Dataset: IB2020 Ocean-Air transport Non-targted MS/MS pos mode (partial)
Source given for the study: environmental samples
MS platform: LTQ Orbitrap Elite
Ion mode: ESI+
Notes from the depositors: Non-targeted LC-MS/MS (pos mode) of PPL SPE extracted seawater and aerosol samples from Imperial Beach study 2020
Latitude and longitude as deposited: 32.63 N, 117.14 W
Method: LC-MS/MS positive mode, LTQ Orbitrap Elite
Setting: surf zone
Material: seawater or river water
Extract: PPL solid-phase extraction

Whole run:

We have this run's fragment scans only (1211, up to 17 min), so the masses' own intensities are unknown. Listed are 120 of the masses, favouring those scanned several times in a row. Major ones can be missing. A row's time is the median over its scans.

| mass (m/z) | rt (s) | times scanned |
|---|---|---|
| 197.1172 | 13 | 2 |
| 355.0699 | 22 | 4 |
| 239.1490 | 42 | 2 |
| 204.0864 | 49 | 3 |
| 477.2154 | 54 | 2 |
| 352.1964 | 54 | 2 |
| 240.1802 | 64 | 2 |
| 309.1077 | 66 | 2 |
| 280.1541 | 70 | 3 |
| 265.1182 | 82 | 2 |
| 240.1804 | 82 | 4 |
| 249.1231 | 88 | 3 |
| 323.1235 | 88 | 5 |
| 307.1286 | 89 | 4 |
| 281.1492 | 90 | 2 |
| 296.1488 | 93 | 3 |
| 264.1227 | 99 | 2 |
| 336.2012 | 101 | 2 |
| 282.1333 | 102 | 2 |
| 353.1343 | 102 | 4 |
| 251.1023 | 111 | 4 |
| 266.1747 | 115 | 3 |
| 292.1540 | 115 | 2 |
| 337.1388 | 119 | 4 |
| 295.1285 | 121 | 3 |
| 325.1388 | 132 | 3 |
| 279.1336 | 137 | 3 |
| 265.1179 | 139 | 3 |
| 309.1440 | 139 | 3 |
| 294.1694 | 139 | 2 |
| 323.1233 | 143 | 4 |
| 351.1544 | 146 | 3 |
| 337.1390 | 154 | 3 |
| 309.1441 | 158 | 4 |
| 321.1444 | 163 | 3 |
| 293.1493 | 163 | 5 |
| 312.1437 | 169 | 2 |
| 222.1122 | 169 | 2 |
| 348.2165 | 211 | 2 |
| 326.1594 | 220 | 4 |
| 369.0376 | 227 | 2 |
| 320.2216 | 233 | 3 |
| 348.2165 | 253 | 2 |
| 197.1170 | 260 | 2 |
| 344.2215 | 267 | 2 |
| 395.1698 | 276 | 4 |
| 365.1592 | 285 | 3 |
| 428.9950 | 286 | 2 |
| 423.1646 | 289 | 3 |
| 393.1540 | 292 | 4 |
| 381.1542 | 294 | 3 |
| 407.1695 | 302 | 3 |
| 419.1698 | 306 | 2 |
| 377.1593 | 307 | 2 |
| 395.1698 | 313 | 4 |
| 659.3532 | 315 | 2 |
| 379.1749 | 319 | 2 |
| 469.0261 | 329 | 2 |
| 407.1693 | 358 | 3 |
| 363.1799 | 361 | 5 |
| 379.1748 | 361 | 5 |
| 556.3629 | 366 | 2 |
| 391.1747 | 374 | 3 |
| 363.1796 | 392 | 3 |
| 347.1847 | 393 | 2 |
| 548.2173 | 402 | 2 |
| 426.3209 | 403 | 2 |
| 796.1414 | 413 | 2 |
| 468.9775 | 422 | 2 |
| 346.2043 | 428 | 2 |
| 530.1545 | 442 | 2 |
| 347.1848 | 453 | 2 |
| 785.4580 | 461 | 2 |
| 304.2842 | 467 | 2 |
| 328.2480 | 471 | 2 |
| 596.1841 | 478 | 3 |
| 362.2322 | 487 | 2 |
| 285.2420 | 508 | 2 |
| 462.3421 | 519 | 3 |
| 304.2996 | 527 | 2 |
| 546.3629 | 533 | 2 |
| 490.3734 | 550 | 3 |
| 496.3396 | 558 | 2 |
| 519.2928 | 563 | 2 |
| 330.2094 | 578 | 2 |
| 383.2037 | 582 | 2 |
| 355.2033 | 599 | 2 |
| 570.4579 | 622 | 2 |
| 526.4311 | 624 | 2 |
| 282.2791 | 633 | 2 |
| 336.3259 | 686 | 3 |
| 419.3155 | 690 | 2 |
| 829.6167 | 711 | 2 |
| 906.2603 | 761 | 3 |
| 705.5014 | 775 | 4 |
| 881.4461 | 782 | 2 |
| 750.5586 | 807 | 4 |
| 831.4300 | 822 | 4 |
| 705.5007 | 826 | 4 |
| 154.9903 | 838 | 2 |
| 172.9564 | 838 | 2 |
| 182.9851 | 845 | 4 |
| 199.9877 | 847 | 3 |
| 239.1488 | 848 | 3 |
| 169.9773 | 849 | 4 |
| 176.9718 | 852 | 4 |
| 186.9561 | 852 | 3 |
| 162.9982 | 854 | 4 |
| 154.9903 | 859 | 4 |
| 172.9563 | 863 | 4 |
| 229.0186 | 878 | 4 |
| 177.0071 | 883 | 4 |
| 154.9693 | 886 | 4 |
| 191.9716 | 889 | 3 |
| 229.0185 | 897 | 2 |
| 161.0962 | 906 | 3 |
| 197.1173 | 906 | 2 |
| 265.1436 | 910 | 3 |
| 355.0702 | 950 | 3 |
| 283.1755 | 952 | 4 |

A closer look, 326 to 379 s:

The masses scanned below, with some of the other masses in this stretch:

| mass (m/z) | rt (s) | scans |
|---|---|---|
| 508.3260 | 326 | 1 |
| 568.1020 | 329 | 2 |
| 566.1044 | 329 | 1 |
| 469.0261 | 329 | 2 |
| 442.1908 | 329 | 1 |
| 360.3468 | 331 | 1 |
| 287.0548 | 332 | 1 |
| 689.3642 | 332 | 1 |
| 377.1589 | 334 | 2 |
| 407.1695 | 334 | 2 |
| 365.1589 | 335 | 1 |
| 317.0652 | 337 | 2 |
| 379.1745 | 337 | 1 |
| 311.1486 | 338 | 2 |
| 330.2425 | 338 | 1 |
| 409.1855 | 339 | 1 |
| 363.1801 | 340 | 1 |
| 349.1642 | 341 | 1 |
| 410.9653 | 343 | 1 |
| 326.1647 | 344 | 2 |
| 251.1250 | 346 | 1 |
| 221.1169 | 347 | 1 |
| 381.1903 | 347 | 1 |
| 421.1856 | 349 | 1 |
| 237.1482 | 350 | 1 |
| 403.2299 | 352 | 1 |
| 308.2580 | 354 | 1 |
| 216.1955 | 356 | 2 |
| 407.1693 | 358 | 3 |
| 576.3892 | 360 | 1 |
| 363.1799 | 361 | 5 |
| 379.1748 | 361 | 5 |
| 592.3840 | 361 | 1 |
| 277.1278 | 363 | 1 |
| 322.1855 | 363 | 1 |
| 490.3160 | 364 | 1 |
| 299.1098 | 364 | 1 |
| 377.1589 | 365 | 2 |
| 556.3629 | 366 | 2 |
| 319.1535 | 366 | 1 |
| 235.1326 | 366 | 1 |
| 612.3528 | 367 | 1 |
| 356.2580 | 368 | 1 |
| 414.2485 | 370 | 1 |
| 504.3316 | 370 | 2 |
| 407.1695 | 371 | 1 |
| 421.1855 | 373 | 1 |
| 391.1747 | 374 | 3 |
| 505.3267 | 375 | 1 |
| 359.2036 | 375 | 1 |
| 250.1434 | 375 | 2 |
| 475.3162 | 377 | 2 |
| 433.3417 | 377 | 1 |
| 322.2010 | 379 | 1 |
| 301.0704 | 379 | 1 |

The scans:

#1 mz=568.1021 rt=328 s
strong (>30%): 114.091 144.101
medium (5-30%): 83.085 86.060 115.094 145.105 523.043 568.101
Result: Small ions: 144.101 C7H14NO2+, 114.091 C6H12NO+, 86.060 C4H8NO+, 83.085 C6H11+. Formula: undetermined. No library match.

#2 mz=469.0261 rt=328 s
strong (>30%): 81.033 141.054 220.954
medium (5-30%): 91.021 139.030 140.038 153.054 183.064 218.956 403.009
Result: Small ions: 153.054 C8H9O3+, 141.054 C7H9O3+, 81.033 C5H5O+. Formula: undetermined. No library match.

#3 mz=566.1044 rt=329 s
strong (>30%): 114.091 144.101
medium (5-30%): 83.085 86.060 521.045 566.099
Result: Small ions: 144.101 C7H14NO2+, 114.091 C6H12NO+, 86.060 C4H8NO+, 83.085 C6H11+. Formula: undetermined. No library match.

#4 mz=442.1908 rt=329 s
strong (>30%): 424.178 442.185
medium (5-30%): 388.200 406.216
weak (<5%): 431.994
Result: Mass differences fit H2O to 424.178. Formula candidates: C17H32NO12+, score 0.84. If right, neutral C17H31NO12, [M+H]+. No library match.

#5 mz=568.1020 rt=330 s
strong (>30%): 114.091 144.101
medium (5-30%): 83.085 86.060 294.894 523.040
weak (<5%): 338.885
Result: Small ions: 144.101 C7H14NO2+, 114.091 C6H12NO+, 86.060 C4H8NO+, 83.085 C6H11+. Formula: undetermined. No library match.

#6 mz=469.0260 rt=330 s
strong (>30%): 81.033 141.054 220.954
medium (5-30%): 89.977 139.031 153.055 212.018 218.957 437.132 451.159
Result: Small ions: 141.054 C7H9O3+, 81.033 C5H5O+. Formula: undetermined. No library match.

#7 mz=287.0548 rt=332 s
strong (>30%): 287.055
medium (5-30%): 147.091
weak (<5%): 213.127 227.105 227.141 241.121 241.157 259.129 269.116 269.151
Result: Formula: undetermined. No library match.

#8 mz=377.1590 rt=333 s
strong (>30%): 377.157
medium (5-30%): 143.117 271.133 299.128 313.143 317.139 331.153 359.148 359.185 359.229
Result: Ion C20H25O7+, likely [M+H]+ of C20H24O7; structure open. (p = 0.73).
Peak assignments: m/z 377.157 C20H25O7+ precursor | m/z 359.148 C20H23O6+ | m/z 331.153 C19H23O5+ | m/z 313.143 C19H21O4+

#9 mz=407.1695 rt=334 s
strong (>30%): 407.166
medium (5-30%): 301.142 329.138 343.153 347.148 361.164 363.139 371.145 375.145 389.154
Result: Mass differences fit CH2O2 + H2O to 343.153. Formula: undetermined. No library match.

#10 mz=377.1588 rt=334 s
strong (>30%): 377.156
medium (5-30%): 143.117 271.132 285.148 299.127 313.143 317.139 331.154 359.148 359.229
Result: Ion C20H25O7+, likely [M+H]+ of C20H24O7; structure open.

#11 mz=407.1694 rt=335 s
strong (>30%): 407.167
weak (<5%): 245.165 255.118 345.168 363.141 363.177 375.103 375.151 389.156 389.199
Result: The ion is C21H27O8+. This scan alone may not settle the call.

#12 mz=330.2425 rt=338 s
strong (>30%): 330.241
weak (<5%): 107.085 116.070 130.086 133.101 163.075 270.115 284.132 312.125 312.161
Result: Ion formula probably C21H32NO2+. (p = 0.59).
Peak assignments: m/z 330.241 C21H32NO2+ precursor | m/z 163.075 C10H11O2+ | m/z 133.101 C10H13+ | m/z 130.086 C6H12NO2+ | m/z 116.070 C5H10NO2+ | m/z 107.085 C8H11+

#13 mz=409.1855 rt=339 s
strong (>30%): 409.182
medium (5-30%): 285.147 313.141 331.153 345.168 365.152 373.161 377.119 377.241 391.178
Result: Ion C21H29O8+, likely [M+H]+ of C21H28O8; structure open.

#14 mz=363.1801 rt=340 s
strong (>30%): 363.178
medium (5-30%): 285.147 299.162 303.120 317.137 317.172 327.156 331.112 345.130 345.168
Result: Ion C20H27O6+, likely [M+H]+ of C20H26O6; structure open. (p = 0.85).
Peak assignments: m/z 363.178 C20H27O6+ precursor | m/z 345.168 C20H25O5+ | m/z 327.156 C20H23O4+ | m/z 317.172 C19H25O4+ | m/z 317.137 C18H21O5+ | m/z 303.120 C17H19O5+ | m/z 285.147 C18H21O3+

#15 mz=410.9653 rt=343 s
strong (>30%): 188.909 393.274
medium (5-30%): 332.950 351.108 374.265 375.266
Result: Reads as inorganic or metal-containing ion. This scan alone may not settle the call. (p = 0.78)

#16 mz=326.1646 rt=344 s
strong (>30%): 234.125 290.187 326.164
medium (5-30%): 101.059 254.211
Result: Mass differences fit HCl to 290.187. Small ions: 101.059 C5H9O2+. Formula: undetermined. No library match.

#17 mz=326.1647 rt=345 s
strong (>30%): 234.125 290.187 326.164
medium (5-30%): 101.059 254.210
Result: Mass differences fit HCl to 290.187. Small ions: 101.059 C5H9O2+. Formula: undetermined. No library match.

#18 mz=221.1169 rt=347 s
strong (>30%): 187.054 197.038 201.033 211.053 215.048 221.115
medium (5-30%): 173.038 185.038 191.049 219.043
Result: The ion is C13H17O3+. Possibly formed in the source.

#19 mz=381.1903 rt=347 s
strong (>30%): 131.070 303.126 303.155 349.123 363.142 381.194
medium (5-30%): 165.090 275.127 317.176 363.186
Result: The ion is C20H29O7+. This scan alone may not settle the call.

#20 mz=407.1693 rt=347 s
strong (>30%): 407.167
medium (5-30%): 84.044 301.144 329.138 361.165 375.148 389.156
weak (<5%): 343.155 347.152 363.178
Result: The ion is C21H27O8+. This scan alone may not settle the call.

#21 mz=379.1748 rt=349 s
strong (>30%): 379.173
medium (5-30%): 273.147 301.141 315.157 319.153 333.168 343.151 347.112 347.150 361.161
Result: Ion C20H27O7+, likely [M+H]+ of C20H26O7; structure open. (p = 0.97).
Peak assignments: m/z 379.173 C20H27O7+ precursor | m/z 343.151 C20H23O5+ | m/z 333.168 C19H25O5+ | m/z 319.153 C18H23O5+ | m/z 315.157 C19H23O4+ | m/z 301.141 C18H21O4+ | m/z 273.147 C17H21O3+

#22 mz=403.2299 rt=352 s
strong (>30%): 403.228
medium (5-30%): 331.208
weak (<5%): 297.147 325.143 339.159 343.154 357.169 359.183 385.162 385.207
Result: Ion formula probably C18H36NaO8+. This scan alone may not settle the call. (p = 0.86).
Peak assignments: m/z 403.228 C18H36NaO8+ precursor | m/z 331.208 C15H32NaO6+

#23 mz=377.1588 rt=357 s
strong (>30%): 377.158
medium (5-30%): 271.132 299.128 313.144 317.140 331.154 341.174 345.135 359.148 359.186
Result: Ion formula probably C20H25O7+. This scan alone may not settle the call.

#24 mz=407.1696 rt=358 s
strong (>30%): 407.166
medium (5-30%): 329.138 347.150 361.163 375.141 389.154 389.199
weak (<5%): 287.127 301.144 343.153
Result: Ion C21H27O8+, likely [M+H]+ of C21H26O8; structure open. (p = 0.84).
Peak assignments: m/z 407.166 C21H27O8+ precursor | m/z 361.163 C20H25O6+ | m/z 343.153 C20H23O5+ | m/z 287.127 C17H19O4+

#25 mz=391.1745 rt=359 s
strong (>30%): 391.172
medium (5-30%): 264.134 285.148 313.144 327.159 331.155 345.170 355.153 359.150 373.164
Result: Ion C21H27O7+, likely [M+H]+ of C21H26O7; structure open.

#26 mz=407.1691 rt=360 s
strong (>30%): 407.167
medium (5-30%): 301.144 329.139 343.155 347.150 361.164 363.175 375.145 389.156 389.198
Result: Ion formula probably C21H27O8+.

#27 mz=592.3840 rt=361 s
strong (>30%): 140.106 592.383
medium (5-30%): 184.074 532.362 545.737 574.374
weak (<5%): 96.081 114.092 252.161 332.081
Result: Ion formula probably C33H54NO8+. This scan alone may not settle the call. (p = 0.89).
Peak assignments: m/z 592.383 C33H54NO8+ precursor | m/z 532.362 C31H50NO6+ | m/z 140.106 C8H14NO+ | m/z 114.092 C6H12NO+

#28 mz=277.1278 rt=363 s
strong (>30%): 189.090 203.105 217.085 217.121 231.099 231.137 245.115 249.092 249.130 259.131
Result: Ion formula probably C12H21O7+. This scan alone may not settle the call.

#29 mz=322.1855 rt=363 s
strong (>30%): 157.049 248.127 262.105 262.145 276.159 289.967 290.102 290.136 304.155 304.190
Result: Formula: undetermined. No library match.

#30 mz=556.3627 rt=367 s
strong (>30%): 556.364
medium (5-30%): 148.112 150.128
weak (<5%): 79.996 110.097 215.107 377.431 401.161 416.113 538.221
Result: Small ions: 148.112 C10H14N+. Formula: undetermined. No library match.

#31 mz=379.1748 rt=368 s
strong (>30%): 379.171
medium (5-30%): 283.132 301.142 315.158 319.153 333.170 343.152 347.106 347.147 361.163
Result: Mass differences fit H2O to 361.163, CH4O to 347.147, 2 H2O to 343.152, C2H4O2 to 319.153. Formula: undetermined. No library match.

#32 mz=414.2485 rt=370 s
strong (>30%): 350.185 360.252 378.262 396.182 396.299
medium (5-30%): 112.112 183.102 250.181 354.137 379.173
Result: Ion formula probably C21H36NO7+. This scan alone may not settle the call.

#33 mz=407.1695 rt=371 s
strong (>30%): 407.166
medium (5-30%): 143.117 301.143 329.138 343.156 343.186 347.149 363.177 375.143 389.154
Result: The ion is C21H27O8+. This scan alone may not settle the call.

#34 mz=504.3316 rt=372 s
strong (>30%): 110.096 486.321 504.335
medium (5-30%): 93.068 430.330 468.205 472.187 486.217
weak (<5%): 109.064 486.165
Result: Mass differences fit C2H2O3 to 430.330. Small ions: 110.096 C7H12N+. Formula: undetermined. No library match.

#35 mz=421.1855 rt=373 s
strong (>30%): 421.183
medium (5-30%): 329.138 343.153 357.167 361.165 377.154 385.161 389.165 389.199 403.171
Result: Ion C22H29O8+, likely [M+H]+ of C22H28O8; structure open. (p = 0.81). Likely class: Prenol lipids.
Peak assignments: m/z 421.183 C22H29O8+ precursor | m/z 385.161 C22H25O6+ | m/z 357.167 C21H25O5+ | m/z 343.153 C20H23O5+

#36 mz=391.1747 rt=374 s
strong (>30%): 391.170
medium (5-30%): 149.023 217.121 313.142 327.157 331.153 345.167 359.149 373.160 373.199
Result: Mass differences fit CH2O2 to 345.167, C2H4O2 to 331.153, CH2O2 + H2O to 327.157. Formula: undetermined. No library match.

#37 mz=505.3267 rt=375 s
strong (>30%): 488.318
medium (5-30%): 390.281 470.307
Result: The ion is C28H45N2O6+. This scan alone may not settle the call. Much of the strong signal is not assigned to this ion.

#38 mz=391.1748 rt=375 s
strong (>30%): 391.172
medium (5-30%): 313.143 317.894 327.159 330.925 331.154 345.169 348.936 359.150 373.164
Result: Ion C21H27O7+, likely [M+H]+ of C21H26O7; structure open.

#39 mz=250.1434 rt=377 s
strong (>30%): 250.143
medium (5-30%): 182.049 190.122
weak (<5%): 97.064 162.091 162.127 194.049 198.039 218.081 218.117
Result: The ion is C14H20NO3+.

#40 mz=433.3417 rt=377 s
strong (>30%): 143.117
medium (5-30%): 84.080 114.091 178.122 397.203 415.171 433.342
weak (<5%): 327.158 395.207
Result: Small ions: 143.117 C7H15N2O+, 114.091 C6H12NO+, 84.080 C5H10N+. Formula candidates: C26H45N2O3+, score 0.33. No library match.

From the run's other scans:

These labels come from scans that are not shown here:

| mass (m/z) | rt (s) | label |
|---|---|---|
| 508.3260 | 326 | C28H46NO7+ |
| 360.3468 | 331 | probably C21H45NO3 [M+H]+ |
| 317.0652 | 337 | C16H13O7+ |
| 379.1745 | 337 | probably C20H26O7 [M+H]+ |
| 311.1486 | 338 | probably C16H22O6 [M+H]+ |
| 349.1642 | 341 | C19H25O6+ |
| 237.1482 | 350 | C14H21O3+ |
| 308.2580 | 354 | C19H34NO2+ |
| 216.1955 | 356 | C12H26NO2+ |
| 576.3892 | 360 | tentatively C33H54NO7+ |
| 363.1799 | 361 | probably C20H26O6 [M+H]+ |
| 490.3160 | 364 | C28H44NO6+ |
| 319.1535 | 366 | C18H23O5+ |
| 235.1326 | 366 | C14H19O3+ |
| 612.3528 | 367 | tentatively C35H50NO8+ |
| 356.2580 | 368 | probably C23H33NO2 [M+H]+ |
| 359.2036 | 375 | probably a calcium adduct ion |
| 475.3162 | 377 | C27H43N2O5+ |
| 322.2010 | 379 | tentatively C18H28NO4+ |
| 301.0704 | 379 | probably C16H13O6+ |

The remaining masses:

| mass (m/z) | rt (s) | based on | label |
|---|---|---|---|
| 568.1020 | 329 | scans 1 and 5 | no label |
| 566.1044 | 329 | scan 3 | no label |
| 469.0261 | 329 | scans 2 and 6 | no label |
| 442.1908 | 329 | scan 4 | no label |
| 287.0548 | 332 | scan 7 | no label |
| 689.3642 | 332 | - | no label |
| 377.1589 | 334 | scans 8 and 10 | probably C20H24O7 [M+H]+ |
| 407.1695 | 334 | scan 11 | probably C21H27O8+ |
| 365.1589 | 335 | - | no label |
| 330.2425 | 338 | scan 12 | tentatively C21H32NO2+ |
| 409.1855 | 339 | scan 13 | probably C21H28O8 [M+H]+ |
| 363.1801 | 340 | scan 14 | probably C20H26O6 [M+H]+ |
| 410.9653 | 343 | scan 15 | probably an inorganic or metal-containing ion |
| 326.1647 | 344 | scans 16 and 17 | no label |
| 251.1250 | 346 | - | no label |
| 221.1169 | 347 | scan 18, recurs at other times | probably C13H17O3+ (perhaps background, or a peak's tail) |
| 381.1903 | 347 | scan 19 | probably C20H29O7+ |
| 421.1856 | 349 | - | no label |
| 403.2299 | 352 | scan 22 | tentatively C18H36NaO8+ |
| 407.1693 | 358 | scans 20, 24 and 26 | probably C21H26O8 [M+H]+ |
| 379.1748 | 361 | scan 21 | probably C20H26O7 [M+H]+ |
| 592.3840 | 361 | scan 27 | tentatively C33H54NO8+ |
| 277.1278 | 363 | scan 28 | tentatively C12H21O7+ |
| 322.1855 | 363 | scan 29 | no label |
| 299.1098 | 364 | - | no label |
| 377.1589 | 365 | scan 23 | tentatively C20H25O7+ |
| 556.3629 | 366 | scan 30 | no label |
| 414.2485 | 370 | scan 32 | tentatively C21H36NO7+ |
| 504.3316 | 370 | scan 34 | no label |
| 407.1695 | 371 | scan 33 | probably C21H27O8+ |
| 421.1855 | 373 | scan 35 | probably C22H28O8 [M+H]+ |
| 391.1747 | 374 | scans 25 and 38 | probably C21H26O7 [M+H]+ |
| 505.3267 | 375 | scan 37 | probably C28H45N2O6+ (the spectrum may be mixed) |
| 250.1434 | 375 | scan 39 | probably C14H20NO3+ |
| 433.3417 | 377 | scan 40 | no label |